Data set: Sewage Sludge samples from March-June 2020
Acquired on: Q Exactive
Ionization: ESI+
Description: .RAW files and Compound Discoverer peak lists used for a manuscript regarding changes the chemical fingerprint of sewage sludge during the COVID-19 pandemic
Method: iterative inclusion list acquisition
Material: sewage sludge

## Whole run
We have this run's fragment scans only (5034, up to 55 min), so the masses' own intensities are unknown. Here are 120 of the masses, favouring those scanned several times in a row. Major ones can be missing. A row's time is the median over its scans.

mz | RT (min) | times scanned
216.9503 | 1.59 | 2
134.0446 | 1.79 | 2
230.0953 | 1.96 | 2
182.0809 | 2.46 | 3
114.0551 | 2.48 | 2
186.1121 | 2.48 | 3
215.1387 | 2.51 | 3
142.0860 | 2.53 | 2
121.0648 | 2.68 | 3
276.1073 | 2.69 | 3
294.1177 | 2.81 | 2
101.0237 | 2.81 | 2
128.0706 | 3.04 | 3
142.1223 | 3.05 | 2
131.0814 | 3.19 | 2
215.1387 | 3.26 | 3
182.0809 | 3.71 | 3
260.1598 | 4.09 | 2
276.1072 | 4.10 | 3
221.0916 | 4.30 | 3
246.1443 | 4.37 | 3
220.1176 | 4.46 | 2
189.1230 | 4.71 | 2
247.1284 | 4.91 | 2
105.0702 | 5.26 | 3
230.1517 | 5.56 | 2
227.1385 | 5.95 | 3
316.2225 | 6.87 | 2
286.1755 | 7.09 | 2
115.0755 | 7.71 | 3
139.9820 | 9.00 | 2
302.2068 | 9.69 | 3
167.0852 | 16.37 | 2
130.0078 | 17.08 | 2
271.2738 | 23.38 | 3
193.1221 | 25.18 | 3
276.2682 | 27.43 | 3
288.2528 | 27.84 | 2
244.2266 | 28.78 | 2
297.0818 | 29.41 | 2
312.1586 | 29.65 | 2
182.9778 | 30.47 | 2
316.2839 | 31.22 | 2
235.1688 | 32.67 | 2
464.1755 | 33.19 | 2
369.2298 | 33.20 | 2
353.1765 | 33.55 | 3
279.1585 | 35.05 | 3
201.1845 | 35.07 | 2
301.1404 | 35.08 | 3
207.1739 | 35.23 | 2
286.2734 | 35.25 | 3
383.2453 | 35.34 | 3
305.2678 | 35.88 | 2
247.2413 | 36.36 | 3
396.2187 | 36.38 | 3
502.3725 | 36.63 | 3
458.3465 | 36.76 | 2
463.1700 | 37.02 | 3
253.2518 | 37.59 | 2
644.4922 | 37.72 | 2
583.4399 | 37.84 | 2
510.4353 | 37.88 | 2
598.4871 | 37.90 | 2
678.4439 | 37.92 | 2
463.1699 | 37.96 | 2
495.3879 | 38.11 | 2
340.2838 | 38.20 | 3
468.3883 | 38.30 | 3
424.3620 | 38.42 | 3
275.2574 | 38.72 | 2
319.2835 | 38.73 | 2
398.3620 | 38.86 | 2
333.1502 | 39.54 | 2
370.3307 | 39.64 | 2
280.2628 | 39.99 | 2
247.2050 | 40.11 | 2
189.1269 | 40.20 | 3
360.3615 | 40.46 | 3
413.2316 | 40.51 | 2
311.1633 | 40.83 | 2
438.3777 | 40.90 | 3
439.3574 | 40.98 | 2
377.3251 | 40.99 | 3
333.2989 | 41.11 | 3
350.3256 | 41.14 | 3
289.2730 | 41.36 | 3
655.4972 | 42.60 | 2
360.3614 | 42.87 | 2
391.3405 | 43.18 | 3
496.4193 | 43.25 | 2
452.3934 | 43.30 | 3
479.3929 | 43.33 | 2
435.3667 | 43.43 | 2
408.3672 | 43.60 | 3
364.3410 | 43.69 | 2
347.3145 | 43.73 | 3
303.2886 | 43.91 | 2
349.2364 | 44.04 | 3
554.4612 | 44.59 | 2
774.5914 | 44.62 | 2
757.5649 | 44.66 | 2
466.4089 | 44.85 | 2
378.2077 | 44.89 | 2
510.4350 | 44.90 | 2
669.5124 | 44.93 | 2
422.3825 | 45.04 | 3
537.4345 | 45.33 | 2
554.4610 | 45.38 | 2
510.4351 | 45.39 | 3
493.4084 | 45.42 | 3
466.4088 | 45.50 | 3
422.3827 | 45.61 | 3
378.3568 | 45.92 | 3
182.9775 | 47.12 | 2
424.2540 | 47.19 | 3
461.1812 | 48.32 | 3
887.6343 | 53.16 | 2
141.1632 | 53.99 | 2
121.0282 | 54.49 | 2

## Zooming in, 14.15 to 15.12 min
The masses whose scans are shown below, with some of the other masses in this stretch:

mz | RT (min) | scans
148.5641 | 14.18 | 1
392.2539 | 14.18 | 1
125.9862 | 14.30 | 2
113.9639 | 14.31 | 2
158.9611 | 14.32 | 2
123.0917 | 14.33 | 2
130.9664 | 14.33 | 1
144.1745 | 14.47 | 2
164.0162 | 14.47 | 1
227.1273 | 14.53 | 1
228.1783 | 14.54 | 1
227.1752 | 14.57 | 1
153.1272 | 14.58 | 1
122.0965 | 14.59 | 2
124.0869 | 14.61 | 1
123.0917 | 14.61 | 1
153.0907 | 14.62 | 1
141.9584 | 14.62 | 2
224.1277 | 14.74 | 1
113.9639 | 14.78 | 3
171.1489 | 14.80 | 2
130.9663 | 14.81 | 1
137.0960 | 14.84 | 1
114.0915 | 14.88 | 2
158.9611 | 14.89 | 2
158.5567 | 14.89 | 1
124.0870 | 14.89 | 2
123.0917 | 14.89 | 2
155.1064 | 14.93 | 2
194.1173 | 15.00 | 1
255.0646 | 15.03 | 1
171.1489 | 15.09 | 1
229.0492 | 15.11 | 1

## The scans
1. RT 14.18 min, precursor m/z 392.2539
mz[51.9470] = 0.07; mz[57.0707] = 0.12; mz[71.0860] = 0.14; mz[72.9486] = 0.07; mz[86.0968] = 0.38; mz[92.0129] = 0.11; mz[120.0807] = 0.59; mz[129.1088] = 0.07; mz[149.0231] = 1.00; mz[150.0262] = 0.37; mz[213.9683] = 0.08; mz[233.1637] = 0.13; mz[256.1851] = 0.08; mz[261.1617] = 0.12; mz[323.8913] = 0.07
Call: Tentatively Leu-Leu-Phe, CC(C)CC(N)C(=O)NC(CC(C)C)C(=O)NC(Cc1ccccc1)C(=O)O or a related isomer (C21H33N3O4, [M+H]+). Class: Polypeptides. This scan alone may not settle the call.
Possible structures for C21H33N3O4 [M+H]+ (probability):
- Leu-Leu-Phe, CC(C)CC(N)C(=O)NC(CC(C)C)C(=O)NC(Cc1ccccc1)C(=O)O: 0.21
- Leu-Ile-Phe, CCC(C)C(NC(=O)C(N)CC(C)C)C(=O)NC(Cc1ccccc1)C(=O)O: 0.09
- Ile-Leu-Phe, CCC(C)C(N)C(=O)NC(CC(C)C)C(=O)NC(Cc1ccccc1)C(=O)O: 0.05
- Ile-Ile-Phe, CCC(C)C(N)C(=O)NC(C(=O)NC(Cc1ccccc1)C(=O)O)C(C)CC: 0.05
- other: 0.60
Fragment ions:
- m/z 149.0231 C8H5O3+
- m/z 120.0807 C8H10N+
- m/z 86.0968 C5H12N+
- m/z 71.0860 C5H11+
- m/z 57.0707 C4H9+

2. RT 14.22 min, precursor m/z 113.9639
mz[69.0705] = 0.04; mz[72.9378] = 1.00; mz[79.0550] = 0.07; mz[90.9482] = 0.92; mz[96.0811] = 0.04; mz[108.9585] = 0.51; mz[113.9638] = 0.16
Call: Probably not a sample metabolite as such: iron adduct ion, FeC2H4NO+.

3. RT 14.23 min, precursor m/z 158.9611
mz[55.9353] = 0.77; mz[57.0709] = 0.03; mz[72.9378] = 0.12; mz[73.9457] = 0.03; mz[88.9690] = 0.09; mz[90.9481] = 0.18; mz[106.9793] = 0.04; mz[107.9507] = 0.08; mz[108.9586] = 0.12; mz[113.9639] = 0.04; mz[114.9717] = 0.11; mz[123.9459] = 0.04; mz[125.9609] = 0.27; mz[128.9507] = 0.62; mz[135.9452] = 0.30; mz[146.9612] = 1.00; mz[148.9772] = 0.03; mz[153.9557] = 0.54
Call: Reads as inorganic or metal-containing ion.

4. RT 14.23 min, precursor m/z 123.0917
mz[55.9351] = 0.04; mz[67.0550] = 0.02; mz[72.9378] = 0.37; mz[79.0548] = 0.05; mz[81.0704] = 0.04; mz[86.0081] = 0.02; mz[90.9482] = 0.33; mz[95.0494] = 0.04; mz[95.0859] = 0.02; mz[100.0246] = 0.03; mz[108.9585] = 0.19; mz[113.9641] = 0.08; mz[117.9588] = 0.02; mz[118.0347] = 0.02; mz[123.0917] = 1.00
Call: Ion formula probably C7H11N2+. This spectrum alone may not be enough to confirm it.

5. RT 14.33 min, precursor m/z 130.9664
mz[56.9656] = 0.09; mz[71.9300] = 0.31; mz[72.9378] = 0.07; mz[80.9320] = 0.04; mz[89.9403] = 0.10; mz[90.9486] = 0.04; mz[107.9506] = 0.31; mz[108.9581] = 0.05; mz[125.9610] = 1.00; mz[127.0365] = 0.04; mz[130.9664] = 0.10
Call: Reads as inorganic or metal-containing ion.

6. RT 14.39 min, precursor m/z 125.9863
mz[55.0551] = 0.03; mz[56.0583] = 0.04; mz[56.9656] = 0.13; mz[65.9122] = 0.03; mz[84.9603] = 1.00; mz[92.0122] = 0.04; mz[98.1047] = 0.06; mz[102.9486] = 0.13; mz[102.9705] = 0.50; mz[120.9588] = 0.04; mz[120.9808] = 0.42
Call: Reads as inorganic or metal-containing ion.

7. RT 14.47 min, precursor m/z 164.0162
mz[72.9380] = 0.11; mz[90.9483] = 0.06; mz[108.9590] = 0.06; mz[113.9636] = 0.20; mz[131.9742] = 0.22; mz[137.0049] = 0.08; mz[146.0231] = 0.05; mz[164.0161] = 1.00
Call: Reads as inorganic or metal-containing ion.

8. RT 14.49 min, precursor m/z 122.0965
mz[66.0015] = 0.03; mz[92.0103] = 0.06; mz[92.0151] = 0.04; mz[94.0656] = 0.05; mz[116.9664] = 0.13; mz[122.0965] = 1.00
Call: Ion formula probably C8H12N+. This scan alone may not settle the call.

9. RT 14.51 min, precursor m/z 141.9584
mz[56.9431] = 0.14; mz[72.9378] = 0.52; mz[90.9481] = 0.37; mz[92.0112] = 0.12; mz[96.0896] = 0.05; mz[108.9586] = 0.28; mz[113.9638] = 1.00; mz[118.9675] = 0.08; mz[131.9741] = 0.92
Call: Reads as inorganic or metal-containing ion.

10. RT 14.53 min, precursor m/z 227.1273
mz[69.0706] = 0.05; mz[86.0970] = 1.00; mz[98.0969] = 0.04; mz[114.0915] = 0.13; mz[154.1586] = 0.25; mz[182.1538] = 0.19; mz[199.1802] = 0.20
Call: Fragments with one fitting formula: 86.0970 C5H12N+. Formula: undetermined. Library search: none.

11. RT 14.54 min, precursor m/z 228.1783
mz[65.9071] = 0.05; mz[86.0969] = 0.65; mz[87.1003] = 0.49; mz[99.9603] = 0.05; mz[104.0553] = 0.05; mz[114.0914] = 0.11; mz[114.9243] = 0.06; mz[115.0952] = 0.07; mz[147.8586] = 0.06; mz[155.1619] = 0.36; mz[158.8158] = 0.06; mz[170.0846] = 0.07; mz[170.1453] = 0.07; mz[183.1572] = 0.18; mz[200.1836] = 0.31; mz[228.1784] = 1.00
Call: Composition C12H23N2O2+; not identified further. The selected precursor is its M+1 isotope peak.

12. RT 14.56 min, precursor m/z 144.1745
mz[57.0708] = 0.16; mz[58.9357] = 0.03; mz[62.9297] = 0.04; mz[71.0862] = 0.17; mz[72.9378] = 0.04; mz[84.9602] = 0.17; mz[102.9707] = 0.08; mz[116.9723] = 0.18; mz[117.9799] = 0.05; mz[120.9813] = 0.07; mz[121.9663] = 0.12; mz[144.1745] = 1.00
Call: Composition C9H22N+; not identified further.

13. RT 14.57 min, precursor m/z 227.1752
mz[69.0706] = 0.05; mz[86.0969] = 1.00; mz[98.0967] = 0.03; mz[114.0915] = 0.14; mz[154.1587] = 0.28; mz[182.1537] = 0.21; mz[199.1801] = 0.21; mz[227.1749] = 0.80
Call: Tentatively Cyclo(L-leucyl-leucyl), CC(C)CC1NC(=O)C(CC(C)C)NC1=O or a related isomer (C12H22N2O2, [M+H]+). Class: Carboxylic acids and derivatives.
Fragment ions:
- m/z 227.1749 C12H23N2O2+ precursor
- m/z 199.1801 C11H23N2O+ (loss of CO)
- m/z 182.1537 C11H20NO+ (loss of CH3NO)
- m/z 154.1587 C10H20N+ (loss of C2H3NO2)
- m/z 114.0915 C6H12NO+ (loss of C6H11NO)
- m/z 86.0969 C5H12N+ (loss of C7H11NO2)
- m/z 69.0706 C5H9+ (loss of C7H14N2O2)

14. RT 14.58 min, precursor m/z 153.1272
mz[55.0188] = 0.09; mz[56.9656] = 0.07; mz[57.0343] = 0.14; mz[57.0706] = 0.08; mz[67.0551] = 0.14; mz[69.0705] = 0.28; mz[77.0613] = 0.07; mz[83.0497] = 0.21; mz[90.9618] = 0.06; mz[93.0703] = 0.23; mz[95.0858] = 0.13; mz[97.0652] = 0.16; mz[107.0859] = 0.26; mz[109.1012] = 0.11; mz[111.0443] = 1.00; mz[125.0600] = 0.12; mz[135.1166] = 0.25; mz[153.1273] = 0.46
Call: Composition C10H17O+; not identified further.
Fragment ions:
- m/z 153.1273 C10H17O+ precursor
- m/z 135.1166 C10H15+ (loss of H2O)
- m/z 109.1012 C8H13+ (loss of C2H4O)
- m/z 107.0859 C8H11+ (loss of C2H6O)
- m/z 97.0652 C6H9O+ (loss of C4H8)
- m/z 95.0858 C7H11+ (loss of C3H6O)
- m/z 93.0703 C7H9+ (loss of C3H8O)
- m/z 83.0497 C5H7O+ (loss of C5H10)
- m/z 69.0705 C5H9+ (loss of C5H8O)
- m/z 67.0551 C5H7+ (loss of C5H10O)
- m/z 57.0706 C4H9+ (loss of C6H8O)
- m/z 57.0343 C3H5O+ (loss of C7H12)
- m/z 55.0188 C3H3O+ (loss of C7H14)

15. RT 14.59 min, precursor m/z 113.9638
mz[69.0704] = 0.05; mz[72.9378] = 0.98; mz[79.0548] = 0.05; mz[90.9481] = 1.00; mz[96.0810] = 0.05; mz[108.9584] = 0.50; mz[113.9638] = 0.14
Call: Probably not a sample metabolite as such: iron adduct ion, FeC2H4NO+.

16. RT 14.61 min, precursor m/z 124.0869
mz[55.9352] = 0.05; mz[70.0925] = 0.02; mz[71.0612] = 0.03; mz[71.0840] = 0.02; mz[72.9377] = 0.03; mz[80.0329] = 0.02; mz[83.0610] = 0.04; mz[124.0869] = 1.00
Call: Ion formula probably C6H10N3+. This scan alone may not settle the call.

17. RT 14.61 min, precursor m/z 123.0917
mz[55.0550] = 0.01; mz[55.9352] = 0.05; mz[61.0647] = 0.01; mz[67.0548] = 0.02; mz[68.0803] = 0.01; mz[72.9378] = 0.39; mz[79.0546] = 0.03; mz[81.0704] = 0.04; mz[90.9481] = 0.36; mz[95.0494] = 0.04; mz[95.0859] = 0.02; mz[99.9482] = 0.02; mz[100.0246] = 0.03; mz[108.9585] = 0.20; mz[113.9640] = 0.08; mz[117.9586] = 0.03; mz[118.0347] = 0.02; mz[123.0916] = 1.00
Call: Ion formula probably C7H11N2+. This spectrum alone may not be enough to confirm it.

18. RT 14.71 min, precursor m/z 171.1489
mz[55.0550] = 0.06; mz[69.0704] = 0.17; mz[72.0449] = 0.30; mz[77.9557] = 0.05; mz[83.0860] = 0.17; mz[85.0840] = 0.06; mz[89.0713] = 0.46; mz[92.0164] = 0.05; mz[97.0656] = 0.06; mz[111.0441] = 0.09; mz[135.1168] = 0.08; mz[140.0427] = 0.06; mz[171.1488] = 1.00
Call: [M+H]+ of C9H18N2O; best candidate, uncertain: 3-Cyclohexyl-1,1-dimethylurea, CN(C)C(=O)NC1CCCCC1.
Possible structures for C9H18N2O [M+H]+ (probability):
- 3-Cyclohexyl-1,1-dimethylurea, CN(C)C(=O)NC1CCCCC1: 0.59
- other: 0.41
Fragment ions:
- m/z 171.1488 C9H19N2O+ precursor
- m/z 97.0656 C6H9O+ (loss of C3H10N2)
- m/z 89.0713 C3H9N2O+ (loss of C6H10)
- m/z 83.0860 C6H11+ (loss of C3H8N2O)
- m/z 72.0449 C3H6NO+ (loss of C6H13N)
- m/z 69.0704 C5H9+ (loss of C4H10N2O)
- m/z 55.0550 C4H7+ (loss of C5H12N2O)

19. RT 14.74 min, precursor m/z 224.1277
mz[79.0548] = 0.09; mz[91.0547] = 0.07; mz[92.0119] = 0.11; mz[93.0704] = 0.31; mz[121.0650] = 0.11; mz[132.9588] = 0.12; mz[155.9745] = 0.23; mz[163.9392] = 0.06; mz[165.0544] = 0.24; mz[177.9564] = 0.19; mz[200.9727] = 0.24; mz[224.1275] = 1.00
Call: Ion formula probably C12H18NO3+.

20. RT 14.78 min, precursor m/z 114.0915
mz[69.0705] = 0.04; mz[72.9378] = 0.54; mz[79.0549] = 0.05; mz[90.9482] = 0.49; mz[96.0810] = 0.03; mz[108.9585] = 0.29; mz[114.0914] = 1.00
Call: Ion formula probably C6H12NO+. Some main peaks are unassigned, so the spectrum may be mixed.

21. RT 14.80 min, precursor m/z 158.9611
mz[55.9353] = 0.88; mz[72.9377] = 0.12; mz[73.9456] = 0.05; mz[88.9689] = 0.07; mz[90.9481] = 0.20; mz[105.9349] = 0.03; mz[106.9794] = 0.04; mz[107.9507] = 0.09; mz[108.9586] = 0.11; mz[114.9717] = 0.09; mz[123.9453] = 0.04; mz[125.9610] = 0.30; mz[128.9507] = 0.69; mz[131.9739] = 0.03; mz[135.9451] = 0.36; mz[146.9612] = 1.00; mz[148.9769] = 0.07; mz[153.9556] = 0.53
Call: Reads as inorganic or metal-containing ion.

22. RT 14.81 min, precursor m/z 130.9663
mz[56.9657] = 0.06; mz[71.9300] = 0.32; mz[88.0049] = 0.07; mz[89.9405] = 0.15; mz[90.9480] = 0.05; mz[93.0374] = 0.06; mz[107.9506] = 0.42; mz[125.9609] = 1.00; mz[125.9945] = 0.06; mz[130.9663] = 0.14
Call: Reads as inorganic or metal-containing ion.

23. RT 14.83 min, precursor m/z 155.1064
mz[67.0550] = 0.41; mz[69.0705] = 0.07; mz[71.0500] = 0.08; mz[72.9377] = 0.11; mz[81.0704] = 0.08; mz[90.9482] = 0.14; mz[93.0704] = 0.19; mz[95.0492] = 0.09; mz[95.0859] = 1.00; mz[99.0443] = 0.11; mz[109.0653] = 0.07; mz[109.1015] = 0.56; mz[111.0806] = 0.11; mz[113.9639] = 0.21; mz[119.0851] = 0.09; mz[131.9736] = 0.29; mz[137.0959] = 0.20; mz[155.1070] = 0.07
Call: Composition C9H15O2+; not identified further.
Possible structures for C9H14O2 [M+H]+ (probability):
- 5-pent-1-enyloxolan-2-one, CCCC=CC1CCC(=O)O1: 0.17
- Octahydrocoumarin, trans-(-)-, O=C1CCC2CCCCC2O1: 0.04
- 5-(3-methylbut-1-enyl)oxolan-2-one, CC(C)C=CC1CCC(=O)O1: 0.04
- other: 0.75
Fragment ions:
- m/z 155.1070 C9H15O2+ precursor
- m/z 137.0959 C9H13O+ (loss of H2O)
- m/z 119.0851 C9H11+ (loss of 2 H2O)
- m/z 111.0806 C7H11O+ (loss of C2H4O)
- m/z 109.1015 C8H13+ (loss of CH2O2)
- m/z 109.0653 C7H9O+ (loss of C2H6O)
- m/z 99.0443 C5H7O2+ (loss of C4H8)
- m/z 95.0859 C7H11+ (loss of C2H4O2)
- m/z 95.0492 C6H7O+ (loss of C3H8O)
- m/z 93.0704 C7H9+ (loss of C2H6O2)
- m/z 81.0704 C6H9+ (loss of C3H6O2)
- m/z 71.0500 C4H7O+ (loss of C5H8O)
- m/z 69.0705 C5H9+ (loss of C4H6O2)
- m/z 67.0550 C5H7+ (loss of C4H8O2)

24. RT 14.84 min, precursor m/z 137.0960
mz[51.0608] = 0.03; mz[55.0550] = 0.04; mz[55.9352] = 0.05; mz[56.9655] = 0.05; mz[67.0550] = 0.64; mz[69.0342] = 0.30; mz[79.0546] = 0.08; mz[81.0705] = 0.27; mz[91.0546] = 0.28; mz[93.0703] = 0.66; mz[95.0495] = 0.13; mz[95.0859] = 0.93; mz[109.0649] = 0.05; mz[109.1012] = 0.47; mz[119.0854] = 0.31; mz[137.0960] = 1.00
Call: Composition C9H13O+; not identified further.
Fragment ions:
- m/z 137.0960 C9H13O+ precursor
- m/z 119.0854 C9H11+ (loss of H2O)
- m/z 109.1012 C8H13+ (loss of CO)
- m/z 109.0649 C7H9O+ (loss of C2H4)
- m/z 95.0859 C7H11+ (loss of C2H2O)
- m/z 95.0495 C6H7O+ (loss of C3H6)
- m/z 93.0703 C7H9+ (loss of C2H4O)
- m/z 91.0546 C7H7+ (loss of C2H6O)
- m/z 81.0705 C6H9+ (loss of C3H4O)
- m/z 79.0546 C6H7+ (loss of C3H6O)
- m/z 69.0342 C4H5O+ (loss of C5H8)
- m/z 67.0550 C5H7+ (loss of C4H6O)
- m/z 55.0550 C4H7+ (loss of C5H6O)

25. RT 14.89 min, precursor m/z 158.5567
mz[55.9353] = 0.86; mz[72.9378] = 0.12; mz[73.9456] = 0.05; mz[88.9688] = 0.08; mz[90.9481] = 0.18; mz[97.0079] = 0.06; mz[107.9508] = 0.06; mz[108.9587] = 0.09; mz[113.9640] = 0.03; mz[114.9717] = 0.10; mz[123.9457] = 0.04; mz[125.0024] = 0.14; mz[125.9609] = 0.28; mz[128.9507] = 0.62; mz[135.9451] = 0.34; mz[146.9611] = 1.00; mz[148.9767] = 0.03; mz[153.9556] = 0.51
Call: Reads as inorganic or metal-containing ion.

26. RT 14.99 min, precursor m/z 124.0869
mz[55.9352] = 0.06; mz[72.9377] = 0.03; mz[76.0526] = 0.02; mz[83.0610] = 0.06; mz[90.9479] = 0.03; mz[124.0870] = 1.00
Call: Ion formula probably C6H10N3+. This scan alone may not settle the call.

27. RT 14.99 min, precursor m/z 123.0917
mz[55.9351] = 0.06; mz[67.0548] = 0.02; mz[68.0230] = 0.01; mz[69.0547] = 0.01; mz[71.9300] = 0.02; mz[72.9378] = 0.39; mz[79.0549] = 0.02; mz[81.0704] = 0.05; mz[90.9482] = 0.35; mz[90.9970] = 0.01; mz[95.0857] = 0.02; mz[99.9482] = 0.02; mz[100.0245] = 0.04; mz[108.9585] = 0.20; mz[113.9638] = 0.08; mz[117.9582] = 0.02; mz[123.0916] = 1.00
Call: Ion formula probably C7H11N2+. This spectrum alone may not be enough to confirm it.

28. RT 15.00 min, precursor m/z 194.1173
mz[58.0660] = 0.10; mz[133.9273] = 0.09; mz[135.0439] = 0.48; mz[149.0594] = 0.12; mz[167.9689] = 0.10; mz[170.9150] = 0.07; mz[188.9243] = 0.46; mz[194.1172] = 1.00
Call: [M]+ of C11H16NO2; best candidate, uncertain: (4-carboxyphenyl)methyl-trimethylazanium, C[N+](C)(C)Cc1ccc(C(=O)O)cc1.

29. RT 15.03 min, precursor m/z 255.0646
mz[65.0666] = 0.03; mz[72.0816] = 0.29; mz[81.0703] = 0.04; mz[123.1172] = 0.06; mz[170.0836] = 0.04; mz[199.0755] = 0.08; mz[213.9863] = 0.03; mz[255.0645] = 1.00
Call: Composition C15H11O4+; not identified further. This scan alone may not settle the call.

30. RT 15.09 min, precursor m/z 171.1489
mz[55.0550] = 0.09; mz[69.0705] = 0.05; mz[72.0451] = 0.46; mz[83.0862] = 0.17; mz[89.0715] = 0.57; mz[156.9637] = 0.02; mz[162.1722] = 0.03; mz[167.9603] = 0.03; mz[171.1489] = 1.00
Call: C9H19N2O+; most likely C9H18N2O as [M+H]+. No structure assigned.
Possible structures for C9H18N2O [M+H]+ (probability):
- 3-Cyclohexyl-1,1-dimethylurea, CN(C)C(=O)NC1CCCCC1: 0.28
- other: 0.72
Fragment ions:
- m/z 171.1489 C9H19N2O+ precursor
- m/z 89.0715 C3H9N2O+ (loss of C6H10)
- m/z 83.0862 C6H11+ (loss of C3H8N2O)
- m/z 72.0451 C3H6NO+ (loss of C6H13N)
- m/z 69.0705 C5H9+ (loss of C4H10N2O)
- m/z 55.0550 C4H7+ (loss of C5H12N2O)

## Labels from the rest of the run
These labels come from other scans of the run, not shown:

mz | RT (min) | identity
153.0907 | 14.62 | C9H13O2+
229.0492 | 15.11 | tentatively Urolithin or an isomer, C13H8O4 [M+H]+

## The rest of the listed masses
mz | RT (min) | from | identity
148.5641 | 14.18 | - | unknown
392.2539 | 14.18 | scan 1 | tentatively Leu-Leu-Phe or an isomer, C21H33N3O4 [M+H]+
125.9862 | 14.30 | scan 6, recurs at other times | probably an inorganic or metal-containing ion (perhaps background, or a peak's tail)
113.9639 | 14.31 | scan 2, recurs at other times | probably an iron adduct ion (perhaps background, or a peak's tail)
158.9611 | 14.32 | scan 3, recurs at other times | probably an inorganic or metal-containing ion (perhaps background, or a peak's tail)
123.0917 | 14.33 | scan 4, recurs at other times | tentatively C7H11N2+ (perhaps background, or a peak's tail)
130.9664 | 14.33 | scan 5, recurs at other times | probably an inorganic or metal-containing ion (perhaps background, or a peak's tail)
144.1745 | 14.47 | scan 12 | probably C9H22N+
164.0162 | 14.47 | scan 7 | probably an inorganic or metal-containing ion
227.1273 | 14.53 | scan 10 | unknown
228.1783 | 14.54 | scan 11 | perhaps an isotope peak of C12H23N2O2+
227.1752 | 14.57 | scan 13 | tentatively Cyclo(L-leucyl-leucyl) or an isomer, C12H22N2O2 [M+H]+
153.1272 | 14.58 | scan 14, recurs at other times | C10H17O+ (perhaps background, or a peak's tail)
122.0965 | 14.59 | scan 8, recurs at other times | tentatively C8H12N+ (perhaps background, or a peak's tail)
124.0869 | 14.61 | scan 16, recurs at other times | tentatively C6H10N3+ (perhaps background, or a peak's tail)
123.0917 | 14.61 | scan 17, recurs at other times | tentatively C7H11N2+ (perhaps background, or a peak's tail)
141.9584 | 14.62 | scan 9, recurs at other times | probably an inorganic or metal-containing ion (perhaps background, or a peak's tail)
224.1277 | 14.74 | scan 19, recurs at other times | tentatively C12H18NO3+ (perhaps background, or a peak's tail)
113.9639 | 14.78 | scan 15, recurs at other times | probably an iron adduct ion (perhaps background, or a peak's tail)
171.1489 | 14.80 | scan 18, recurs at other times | tentatively 3-Cyclohexyl-1,1-dimethylurea, C9H18N2O [M+H]+ (perhaps background, or a peak's tail)
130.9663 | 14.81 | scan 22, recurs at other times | probably an inorganic or metal-containing ion (perhaps background, or a peak's tail)
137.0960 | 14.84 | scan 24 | C9H13O+
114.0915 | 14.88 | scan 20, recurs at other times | tentatively C6H12NO+ (the spectrum may be mixed) (perhaps background, or a peak's tail)
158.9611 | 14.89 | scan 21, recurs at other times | probably an inorganic or metal-containing ion (perhaps background, or a peak's tail)
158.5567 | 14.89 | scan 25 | probably an inorganic or metal-containing ion
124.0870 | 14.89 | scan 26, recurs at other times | tentatively C6H10N3+ (perhaps background, or a peak's tail)
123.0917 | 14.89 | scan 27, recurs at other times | tentatively C7H11N2+ (perhaps background, or a peak's tail)
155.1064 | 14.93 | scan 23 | C9H15O2+
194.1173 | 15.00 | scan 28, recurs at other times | tentatively (4-carboxyphenyl)methyl-trimethylazanium, C11H16NO2 [M]+, usually a lab contaminant (perhaps background, or a peak's tail)
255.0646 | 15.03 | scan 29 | probably C15H11O4+
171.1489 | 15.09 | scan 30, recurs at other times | probably C9H18N2O [M+H]+ (perhaps background, or a peak's tail)